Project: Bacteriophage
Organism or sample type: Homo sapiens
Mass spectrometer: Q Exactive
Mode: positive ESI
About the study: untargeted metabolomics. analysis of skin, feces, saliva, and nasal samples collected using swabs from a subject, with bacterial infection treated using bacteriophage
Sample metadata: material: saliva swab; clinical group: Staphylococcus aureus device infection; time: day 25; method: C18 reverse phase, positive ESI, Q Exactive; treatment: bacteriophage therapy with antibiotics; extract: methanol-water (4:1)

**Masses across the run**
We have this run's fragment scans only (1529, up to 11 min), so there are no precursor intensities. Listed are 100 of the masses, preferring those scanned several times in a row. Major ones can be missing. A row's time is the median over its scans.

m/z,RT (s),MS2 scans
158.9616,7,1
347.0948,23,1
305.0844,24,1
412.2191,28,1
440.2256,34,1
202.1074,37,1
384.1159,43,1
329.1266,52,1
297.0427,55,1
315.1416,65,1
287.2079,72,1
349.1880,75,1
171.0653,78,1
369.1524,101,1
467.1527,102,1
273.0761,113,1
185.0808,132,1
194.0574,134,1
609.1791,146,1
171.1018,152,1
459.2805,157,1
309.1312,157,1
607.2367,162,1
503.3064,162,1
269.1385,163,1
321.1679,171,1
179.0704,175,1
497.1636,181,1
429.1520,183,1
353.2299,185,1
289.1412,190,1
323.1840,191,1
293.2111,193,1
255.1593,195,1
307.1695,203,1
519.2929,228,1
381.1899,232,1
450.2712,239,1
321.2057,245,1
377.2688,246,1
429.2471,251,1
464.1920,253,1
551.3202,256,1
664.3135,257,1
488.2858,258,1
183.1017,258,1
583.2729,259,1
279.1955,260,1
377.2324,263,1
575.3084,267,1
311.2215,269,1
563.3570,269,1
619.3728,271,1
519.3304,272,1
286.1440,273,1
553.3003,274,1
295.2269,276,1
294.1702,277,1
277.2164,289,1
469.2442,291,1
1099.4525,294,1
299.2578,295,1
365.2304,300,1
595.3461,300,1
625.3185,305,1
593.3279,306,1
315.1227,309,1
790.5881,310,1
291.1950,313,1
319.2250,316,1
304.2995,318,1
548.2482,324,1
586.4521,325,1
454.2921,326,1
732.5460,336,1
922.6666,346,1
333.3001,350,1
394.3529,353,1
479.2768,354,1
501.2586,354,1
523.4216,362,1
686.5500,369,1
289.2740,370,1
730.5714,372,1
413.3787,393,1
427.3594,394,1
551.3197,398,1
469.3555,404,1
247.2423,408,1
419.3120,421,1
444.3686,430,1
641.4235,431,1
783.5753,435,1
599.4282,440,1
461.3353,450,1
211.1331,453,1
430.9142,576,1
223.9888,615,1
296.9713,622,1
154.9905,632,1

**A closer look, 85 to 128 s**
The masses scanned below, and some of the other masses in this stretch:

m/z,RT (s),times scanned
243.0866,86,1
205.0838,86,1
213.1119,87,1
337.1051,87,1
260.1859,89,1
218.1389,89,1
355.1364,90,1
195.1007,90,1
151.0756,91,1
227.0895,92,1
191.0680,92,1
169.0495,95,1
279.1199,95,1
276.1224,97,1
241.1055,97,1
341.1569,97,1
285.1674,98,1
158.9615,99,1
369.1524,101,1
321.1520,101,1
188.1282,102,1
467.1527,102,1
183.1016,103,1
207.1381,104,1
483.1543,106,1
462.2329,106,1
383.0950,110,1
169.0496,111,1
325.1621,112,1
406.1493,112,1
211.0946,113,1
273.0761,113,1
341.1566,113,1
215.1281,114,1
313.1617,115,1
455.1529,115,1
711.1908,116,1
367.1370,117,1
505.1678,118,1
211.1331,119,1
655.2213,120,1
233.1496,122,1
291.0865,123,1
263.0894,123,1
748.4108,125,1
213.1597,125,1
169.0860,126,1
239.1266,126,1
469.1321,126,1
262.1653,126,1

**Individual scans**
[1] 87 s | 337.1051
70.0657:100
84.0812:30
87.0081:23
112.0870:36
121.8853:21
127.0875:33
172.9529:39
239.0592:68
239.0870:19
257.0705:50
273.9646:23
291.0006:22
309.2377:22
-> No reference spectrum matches. Formula: undetermined. Low-mass fragments fit 112.0870 C5H10N3+, 87.0081 C3H3O3+, 84.0812 C5H10N+, 70.0657 C4H8N+. Often a marker: 84.0812 (lysine or pipecolate immonium), 70.0657 (proline immonium); isomers are possible.

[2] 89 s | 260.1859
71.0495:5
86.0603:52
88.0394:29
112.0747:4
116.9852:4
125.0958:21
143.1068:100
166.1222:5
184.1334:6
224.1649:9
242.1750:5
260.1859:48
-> Ion formula C13H26NO4+; adduct and structure open. (p = 0.99).
Peak assignments: 260.1859 precursor; 242.1750 C13H24NO3+ loss of H2O; 224.1649 C13H22NO2+ loss of 2 H2O; 184.1334 C10H18NO2+ loss of C3H8O2; 166.1222 C10H16NO+; 143.1068 C8H15O2+; 125.0958 C8H13O+; 88.0394 C3H6NO2+; 86.0603 C4H8NO+; 71.0495 C4H7O+

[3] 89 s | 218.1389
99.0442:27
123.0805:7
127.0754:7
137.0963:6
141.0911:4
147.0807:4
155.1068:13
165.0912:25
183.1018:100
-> Ion formula C10H20NO4+; adduct and structure open. (p = 1.00).
Peak assignments: 183.1018 C10H15O3+ loss of H2O + NH3; 165.0912 C10H13O2+ loss of 2 H2O + NH3; 155.1068 C9H15O2+ loss of CH5NO2; 147.0807 C10H11O+; 141.0911 C8H13O2+ loss of C2H7NO2; 137.0963 C9H13O+; 127.0754 C7H11O2+ loss of C3H9NO2; 123.0805 C8H11O+; 99.0442 C5H7O2+

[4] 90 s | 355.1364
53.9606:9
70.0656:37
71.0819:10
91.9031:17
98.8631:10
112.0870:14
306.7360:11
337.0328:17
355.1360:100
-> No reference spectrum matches. Formula: undetermined. Low-mass fragments fit 112.0870 C5H10N3+, 70.0656 C4H8N+. Often a marker: 70.0656 (proline immonium); isomers are possible.

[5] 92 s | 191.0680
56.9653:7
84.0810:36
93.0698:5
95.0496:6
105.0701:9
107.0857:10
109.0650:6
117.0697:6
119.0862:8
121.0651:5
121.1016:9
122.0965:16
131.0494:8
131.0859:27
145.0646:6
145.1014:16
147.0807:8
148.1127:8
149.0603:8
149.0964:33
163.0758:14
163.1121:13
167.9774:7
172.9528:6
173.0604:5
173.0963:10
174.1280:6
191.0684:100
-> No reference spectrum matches. Formula: undetermined. Low-mass fragments fit 121.0651 C8H9O+, 119.0862 C9H11+, 109.0650 C7H9O+, 107.0857 C8H11+, 105.0701 C8H9+, 95.0496 C6H7O+, 93.0698 C7H9+, 84.0810 C5H10N+. Often a marker: 84.0810 (lysine or pipecolate immonium); isomers are possible.

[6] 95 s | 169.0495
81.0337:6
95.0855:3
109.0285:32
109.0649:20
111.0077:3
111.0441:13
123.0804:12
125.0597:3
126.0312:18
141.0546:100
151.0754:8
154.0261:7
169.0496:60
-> C8H9O4+; most likely C8H8O4 as [M+H]+. No structure assigned. (p = 0.82).
Peak assignments: 169.0496 precursor; 141.0546 C7H9O3+ loss of CO; 126.0312 C6H6O3+•; 111.0441 C6H7O2+ loss of C2H2O2; 109.0285 C6H5O2+ loss of C2H4O2; 81.0337 C5H5O+ loss of C3H4O3

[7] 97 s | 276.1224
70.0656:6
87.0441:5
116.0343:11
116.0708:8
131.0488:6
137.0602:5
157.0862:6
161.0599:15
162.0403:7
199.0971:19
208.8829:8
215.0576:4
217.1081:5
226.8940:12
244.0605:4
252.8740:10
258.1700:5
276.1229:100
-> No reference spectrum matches. Formula: undetermined. Low-mass fragments fit 157.0862 C8H13O3+, 137.0602 C8H9O2+, 116.0708 C5H10NO2+, 116.0343 C4H6NO3+, 87.0441 C4H7O2+, 70.0656 C4H8N+. Often a marker: 70.0656 (proline immonium); isomers are possible.

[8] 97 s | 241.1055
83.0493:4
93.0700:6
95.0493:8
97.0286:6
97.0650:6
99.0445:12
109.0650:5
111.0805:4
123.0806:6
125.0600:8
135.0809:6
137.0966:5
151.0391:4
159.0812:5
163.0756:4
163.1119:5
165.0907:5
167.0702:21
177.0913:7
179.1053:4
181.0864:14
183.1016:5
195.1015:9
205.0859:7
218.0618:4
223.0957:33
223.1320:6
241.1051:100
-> Tentative composition C10H18NaO5+. A better scan would help confirm this. (p = 0.59).
Peak assignments: 241.1051 precursor; 183.1016 C10H15O3+; 181.0864 C10H13O3+; 179.1053 C9H16NaO2+ loss of CH2O3; 167.0702 C9H11O3+; 165.0907 C10H13O2+; 163.0756 C10H11O2+; 137.0966 C9H13O+; 135.0809 C9H11O+; 125.0600 C7H9O2+; 123.0806 C8H11O+; 111.0805 C7H11O+; 109.0650 C7H9O+; 99.0445 C5H7O2+; 97.0650 C6H9O+; 97.0286 C5H5O2+; 95.0493 C6H7O+; 93.0700 C7H9+; 83.0493 C5H7O+

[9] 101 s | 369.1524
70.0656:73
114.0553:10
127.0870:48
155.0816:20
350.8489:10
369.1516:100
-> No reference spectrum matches. Ranked ion formulas (unconfirmed): C14H21N6O6+ 0.20. Low-mass fragments fit 155.0816 C7H11N2O2+, 127.0870 C6H11N2O+, 114.0553 C5H8NO2+, 70.0656 C4H8N+. Often a marker: 70.0656 (proline immonium); isomers are possible.

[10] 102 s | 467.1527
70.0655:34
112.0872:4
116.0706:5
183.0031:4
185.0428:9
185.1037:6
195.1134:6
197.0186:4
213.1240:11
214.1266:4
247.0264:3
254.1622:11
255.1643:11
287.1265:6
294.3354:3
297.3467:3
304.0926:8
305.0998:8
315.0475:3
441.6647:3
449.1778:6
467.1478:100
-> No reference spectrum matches. Formula: undetermined. Precursor loses C6H10O5 to 305.0998. Low-mass fragments fit 116.0706 C5H10NO2+, 112.0872 C5H10N3+, 70.0655 C4H8N+. Often a marker: 70.0655 (proline immonium); isomers are possible.

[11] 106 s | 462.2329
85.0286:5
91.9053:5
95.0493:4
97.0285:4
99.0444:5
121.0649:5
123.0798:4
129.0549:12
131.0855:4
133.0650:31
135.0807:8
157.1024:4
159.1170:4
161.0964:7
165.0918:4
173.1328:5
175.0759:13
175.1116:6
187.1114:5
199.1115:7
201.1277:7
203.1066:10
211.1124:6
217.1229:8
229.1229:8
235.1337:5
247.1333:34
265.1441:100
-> C21H36NO10+; most likely C21H32O10 as [M+NH4]+. No structure assigned. (p = 0.95).
Peak assignments: 265.1441 C15H21O4+; 247.1333 C15H19O3+; 235.1337 C14H19O3+; 229.1229 C15H17O2+; 217.1229 C14H17O2+; 211.1124 C15H15O+; 203.1066 C13H15O2+; 201.1277 C14H17O+; 199.1115 C14H15O+; 187.1114 C13H15O+; 175.1116 C12H15O+; 175.0759 C11H11O2+; 173.1328 C13H17+; 165.0918 C10H13O2+; 161.0964 C11H13O+; 159.1170 C12H15+; 157.1024 C12H13+; 135.0807 C9H11O+; 133.0650 C9H9O+; 131.0855 C10H11+; 129.0549 C6H9O3+; 121.0649 C8H9O+; 99.0444 C5H7O2+; 97.0285 C5H5O2+; 85.0286 C4H5O2+
Candidates for C21H32O10 [M+NH4]+, with the chance of each: dihydrophaseic acid 4-O-glucoside, CC(C=CC1(O)C2(C)COC1(C)CC(OC1OC(CO)C(O)C(O)C1O)C2)=CC(=O)O, p=0.27; CC1C2(OC3OC(CO)C(O)C(O)C3O)CC34CC(=O)OC3(CC(O)C4C)C1(C)CO2, p=0.05; not listed, p=0.68

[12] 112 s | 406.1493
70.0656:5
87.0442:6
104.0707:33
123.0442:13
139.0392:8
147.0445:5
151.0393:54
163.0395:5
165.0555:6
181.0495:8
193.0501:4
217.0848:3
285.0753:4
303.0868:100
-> C20H24NO8+; most likely C20H23NO8 as [M+H]+. No structure assigned. (p = 0.94).
Peak assignments: 303.0868 C16H15O6+; 285.0753 C16H13O5+; 193.0501 C10H9O4+; 181.0495 C9H9O4+; 165.0555 C9H9O3+; 163.0395 C9H7O3+; 151.0393 C8H7O3+; 147.0445 C9H7O2+; 139.0392 C7H7O3+; 123.0442 C7H7O2+; 104.0707 C4H10NO2+; 87.0442 C4H7O2+; 70.0656 C4H8N+
Candidates for C20H23NO8 [M+H]+, with the chance of each: O=C(O)CCCNCc1c(O)cc(O)c2c1OC(c1ccc(O)c(O)c1)C(O)C2 (in silico), p=0.20; not listed, p=0.80

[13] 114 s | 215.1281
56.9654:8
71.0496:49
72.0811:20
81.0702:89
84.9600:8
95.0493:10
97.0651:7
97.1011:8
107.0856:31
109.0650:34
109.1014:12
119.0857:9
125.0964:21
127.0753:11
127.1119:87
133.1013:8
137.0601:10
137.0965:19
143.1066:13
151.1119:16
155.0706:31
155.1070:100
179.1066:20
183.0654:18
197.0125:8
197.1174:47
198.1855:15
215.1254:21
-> Ion formula C11H19O4+; adduct and structure open. (p = 1.00).
Peak assignments: 197.1174 C11H17O3+ loss of H2O; 179.1066 C11H15O2+ loss of 2 H2O; 155.1070 C9H15O2+ loss of C2H4O2; 155.0706 C8H11O3+ loss of C3H8O; 151.1119 C10H15O+ loss of CH2O2 + H2O; 143.1066 C8H15O2+ loss of C3H4O2; 137.0965 C9H13O+ loss of C2H6O3; 137.0601 C8H9O2+; 133.1013 C10H13+; 127.1119 C8H15O+ loss of C3H4O3; 127.0753 C7H11O2+ loss of C4H8O2; 125.0964 C8H13O+ loss of C3H6O3; 119.0857 C9H11+; 109.1014 C8H13+; 109.0650 C7H9O+; 107.0856 C8H11+; 97.1011 C7H13+; 97.0651 C6H9O+; 95.0493 C6H7O+; 81.0702 C6H9+; 71.0496 C4H7O+

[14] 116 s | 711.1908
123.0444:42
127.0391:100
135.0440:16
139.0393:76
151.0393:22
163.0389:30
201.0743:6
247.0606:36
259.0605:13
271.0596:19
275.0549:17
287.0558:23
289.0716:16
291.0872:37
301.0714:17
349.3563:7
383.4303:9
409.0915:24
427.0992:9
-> C35H35O16+; most likely C35H34O16 as [M+H]+. No structure assigned. (p = 0.95).
Peak assignments: 409.0915 C22H17O8+; 301.0714 C16H13O6+; 291.0872 C15H15O6+; 289.0716 C15H13O6+; 287.0558 C15H11O6+; 275.0549 C14H11O6+; 271.0596 C15H11O5+; 259.0605 C14H11O5+; 247.0606 C13H11O5+; 163.0389 C9H7O3+; 151.0393 C8H7O3+; 139.0393 C7H7O3+; 135.0440 C8H7O2+; 127.0391 C6H7O3+; 123.0444 C7H7O2+
Candidates for C35H34O16 [M+H]+, with the chance of each: Oc1cc(O)c2c(c1)OC(c1ccc(O)c(O)c1)C(OC1OCC(O)C(O)C1O)C2c1c(O)cc(O)c2c1OC(c1ccc(O)c(O)c1)C(O)C2 (in silico), p=0.16; Oc1cc(O)c2c(c1)OC(c1ccc(O)c(O)c1)C(O)C2c1c(OC2OCC(O)C(O)C2O)cc(O)c2c1OC(c1ccc(O)c(O)c1)C(O)C2, p=0.06; not listed, p=0.78

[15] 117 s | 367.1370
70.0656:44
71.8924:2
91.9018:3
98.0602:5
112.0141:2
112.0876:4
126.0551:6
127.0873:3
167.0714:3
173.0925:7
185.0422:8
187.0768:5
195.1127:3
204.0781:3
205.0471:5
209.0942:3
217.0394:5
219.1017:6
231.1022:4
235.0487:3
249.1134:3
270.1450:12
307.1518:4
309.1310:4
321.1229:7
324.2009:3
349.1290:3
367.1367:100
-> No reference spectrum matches. Formula: undetermined. Low-mass fragments fit 173.0925 C7H13N2O3+, 127.0873 C6H11N2O+, 126.0551 C6H8NO2+, 98.0602 C5H8NO+, 70.0656 C4H8N+. Often a marker: 70.0656 (proline immonium); isomers are possible.

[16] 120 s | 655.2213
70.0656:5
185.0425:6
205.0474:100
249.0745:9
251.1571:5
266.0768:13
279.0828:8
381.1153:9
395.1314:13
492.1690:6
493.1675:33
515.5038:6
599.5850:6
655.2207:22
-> C28H40NaO16+; most likely C28H40O16 as [M+Na]+. No structure assigned. (p = 0.90).
Peak assignments: 655.2207 precursor; 493.1675 C22H30NaO11+; 395.1314 C17H24NaO9+; 381.1153 C16H22NaO9+; 266.0768 C11H15NaO6+•; 249.0745 C11H14NaO5+; 205.0474 C9H10NaO4+; 185.0425 C6H10NaO5+

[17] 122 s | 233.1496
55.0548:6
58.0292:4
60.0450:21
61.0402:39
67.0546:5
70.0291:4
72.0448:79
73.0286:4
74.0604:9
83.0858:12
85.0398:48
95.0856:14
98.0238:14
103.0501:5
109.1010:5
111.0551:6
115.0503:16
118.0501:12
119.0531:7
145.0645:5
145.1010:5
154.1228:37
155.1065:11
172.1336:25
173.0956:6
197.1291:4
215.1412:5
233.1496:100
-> Ion formula C10H21N2O4+; adduct and structure open. (p = 0.99).
Peak assignments: 233.1496 precursor; 197.1291 C10H17N2O2+ loss of 2 H2O; 172.1336 C9H18NO2+ loss of CH3NO2; 155.1065 C9H15O2+ loss of CH6N2O2; 154.1228 C9H16NO+ loss of CH5NO3; 118.0501 C4H8NO3+; 115.0503 C4H7N2O2+; 111.0551 C5H7N2O+; 109.1010 C8H13+; 103.0501 C3H7N2O2+; 98.0238 C4H4NO2+; 95.0856 C7H11+; 85.0398 C3H5N2O+; 83.0858 C6H11+; 74.0604 C3H8NO+; 73.0286 C3H5O2+; 72.0448 C3H6NO+; 70.0291 C3H4NO+; 67.0546 C5H7+; 60.0450 C2H6NO+; 58.0292 C2H4NO+; 55.0548 C4H7+

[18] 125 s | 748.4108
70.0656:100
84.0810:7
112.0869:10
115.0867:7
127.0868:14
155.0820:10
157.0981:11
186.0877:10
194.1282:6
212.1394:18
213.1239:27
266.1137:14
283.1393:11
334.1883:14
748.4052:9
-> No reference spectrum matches. Formula: undetermined. Low-mass fragments fit 155.0820 C7H11N2O2+, 127.0868 C6H11N2O+, 115.0867 C5H11N2O+, 112.0869 C5H10N3+, 84.0810 C5H10N+, 70.0656 C4H8N+. Often a marker: 70.0656 (proline immonium); isomers are possible.

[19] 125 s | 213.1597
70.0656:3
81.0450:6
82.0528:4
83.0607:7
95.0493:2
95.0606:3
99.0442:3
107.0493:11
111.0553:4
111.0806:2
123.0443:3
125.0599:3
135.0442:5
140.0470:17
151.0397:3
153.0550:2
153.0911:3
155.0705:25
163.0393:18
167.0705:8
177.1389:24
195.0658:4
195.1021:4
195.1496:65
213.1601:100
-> C11H21N2O2+; most likely C11H20N2O2 as [M+H]+. No structure assigned. (p = 0.97).
Peak assignments: 213.1601 precursor; 195.1496 C11H19N2O+ loss of H2O; 177.1389 C11H17N2+ loss of 2 H2O; 153.0911 C9H13O2+ loss of C2H8N2; 125.0599 C7H9O2+ loss of C4H12N2; 111.0553 C5H7N2O+; 107.0493 C7H7O+; 99.0442 C5H7O2+; 95.0606 C5H7N2+; 83.0607 C4H7N2+; 81.0450 C4H5N2+; 70.0656 C4H8N+

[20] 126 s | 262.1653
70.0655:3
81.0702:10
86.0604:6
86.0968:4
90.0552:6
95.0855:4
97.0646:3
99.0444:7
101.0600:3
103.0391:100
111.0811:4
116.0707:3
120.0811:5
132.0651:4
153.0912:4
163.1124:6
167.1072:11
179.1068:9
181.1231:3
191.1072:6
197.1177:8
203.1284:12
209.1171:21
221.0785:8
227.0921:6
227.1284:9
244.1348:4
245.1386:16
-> Ion formula C12H24NO5+; adduct and structure open. (p = 0.99).
Peak assignments: 245.1386 C12H21O5+ loss of NH3; 227.1284 C12H19O4+ loss of H2O + NH3; 209.1171 C12H17O3+ loss of 2 H2O + NH3; 203.1284 C10H19O4+ loss of C2H5NO; 197.1177 C11H17O3+; 191.1072 C12H15O2+; 179.1068 C11H15O2+; 167.1072 C10H15O2+; 163.1124 C11H15O+; 103.0391 C4H7O3+; 99.0444 C5H7O2+; 95.0855 C7H11+; 81.0702 C6H9+

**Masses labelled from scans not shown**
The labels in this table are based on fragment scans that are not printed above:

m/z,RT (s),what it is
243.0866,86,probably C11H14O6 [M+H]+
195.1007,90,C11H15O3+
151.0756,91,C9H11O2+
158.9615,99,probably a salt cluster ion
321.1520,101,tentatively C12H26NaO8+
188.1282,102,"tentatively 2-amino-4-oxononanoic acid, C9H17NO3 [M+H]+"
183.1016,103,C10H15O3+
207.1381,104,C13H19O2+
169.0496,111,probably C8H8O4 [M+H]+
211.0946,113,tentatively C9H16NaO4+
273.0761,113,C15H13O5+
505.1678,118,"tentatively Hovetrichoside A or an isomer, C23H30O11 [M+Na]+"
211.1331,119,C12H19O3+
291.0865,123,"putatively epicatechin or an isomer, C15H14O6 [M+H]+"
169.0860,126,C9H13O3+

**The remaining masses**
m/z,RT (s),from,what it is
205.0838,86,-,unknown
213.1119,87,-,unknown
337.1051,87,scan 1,unknown
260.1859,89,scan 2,C13H26NO4+
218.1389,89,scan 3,C10H20NO4+
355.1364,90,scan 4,unknown
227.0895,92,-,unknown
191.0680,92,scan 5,unknown
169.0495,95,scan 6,probably C8H8O4 [M+H]+
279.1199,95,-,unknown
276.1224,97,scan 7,unknown
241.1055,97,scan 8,tentatively C10H18NaO5+
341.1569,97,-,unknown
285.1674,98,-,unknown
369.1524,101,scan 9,unknown
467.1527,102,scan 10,unknown
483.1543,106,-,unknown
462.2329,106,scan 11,probably C21H32O10 [M+NH4]+
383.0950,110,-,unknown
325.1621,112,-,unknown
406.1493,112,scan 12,probably C20H23NO8 [M+H]+
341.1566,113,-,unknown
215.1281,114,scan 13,C11H19O4+
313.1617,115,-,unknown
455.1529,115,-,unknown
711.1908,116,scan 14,probably C35H34O16 [M+H]+
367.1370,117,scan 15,unknown
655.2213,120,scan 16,probably C28H40O16 [M+Na]+
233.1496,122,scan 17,C10H21N2O4+
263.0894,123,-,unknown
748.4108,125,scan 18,unknown
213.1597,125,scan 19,probably C11H20N2O2 [M+H]+
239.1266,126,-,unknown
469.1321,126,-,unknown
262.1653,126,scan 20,C12H24NO5+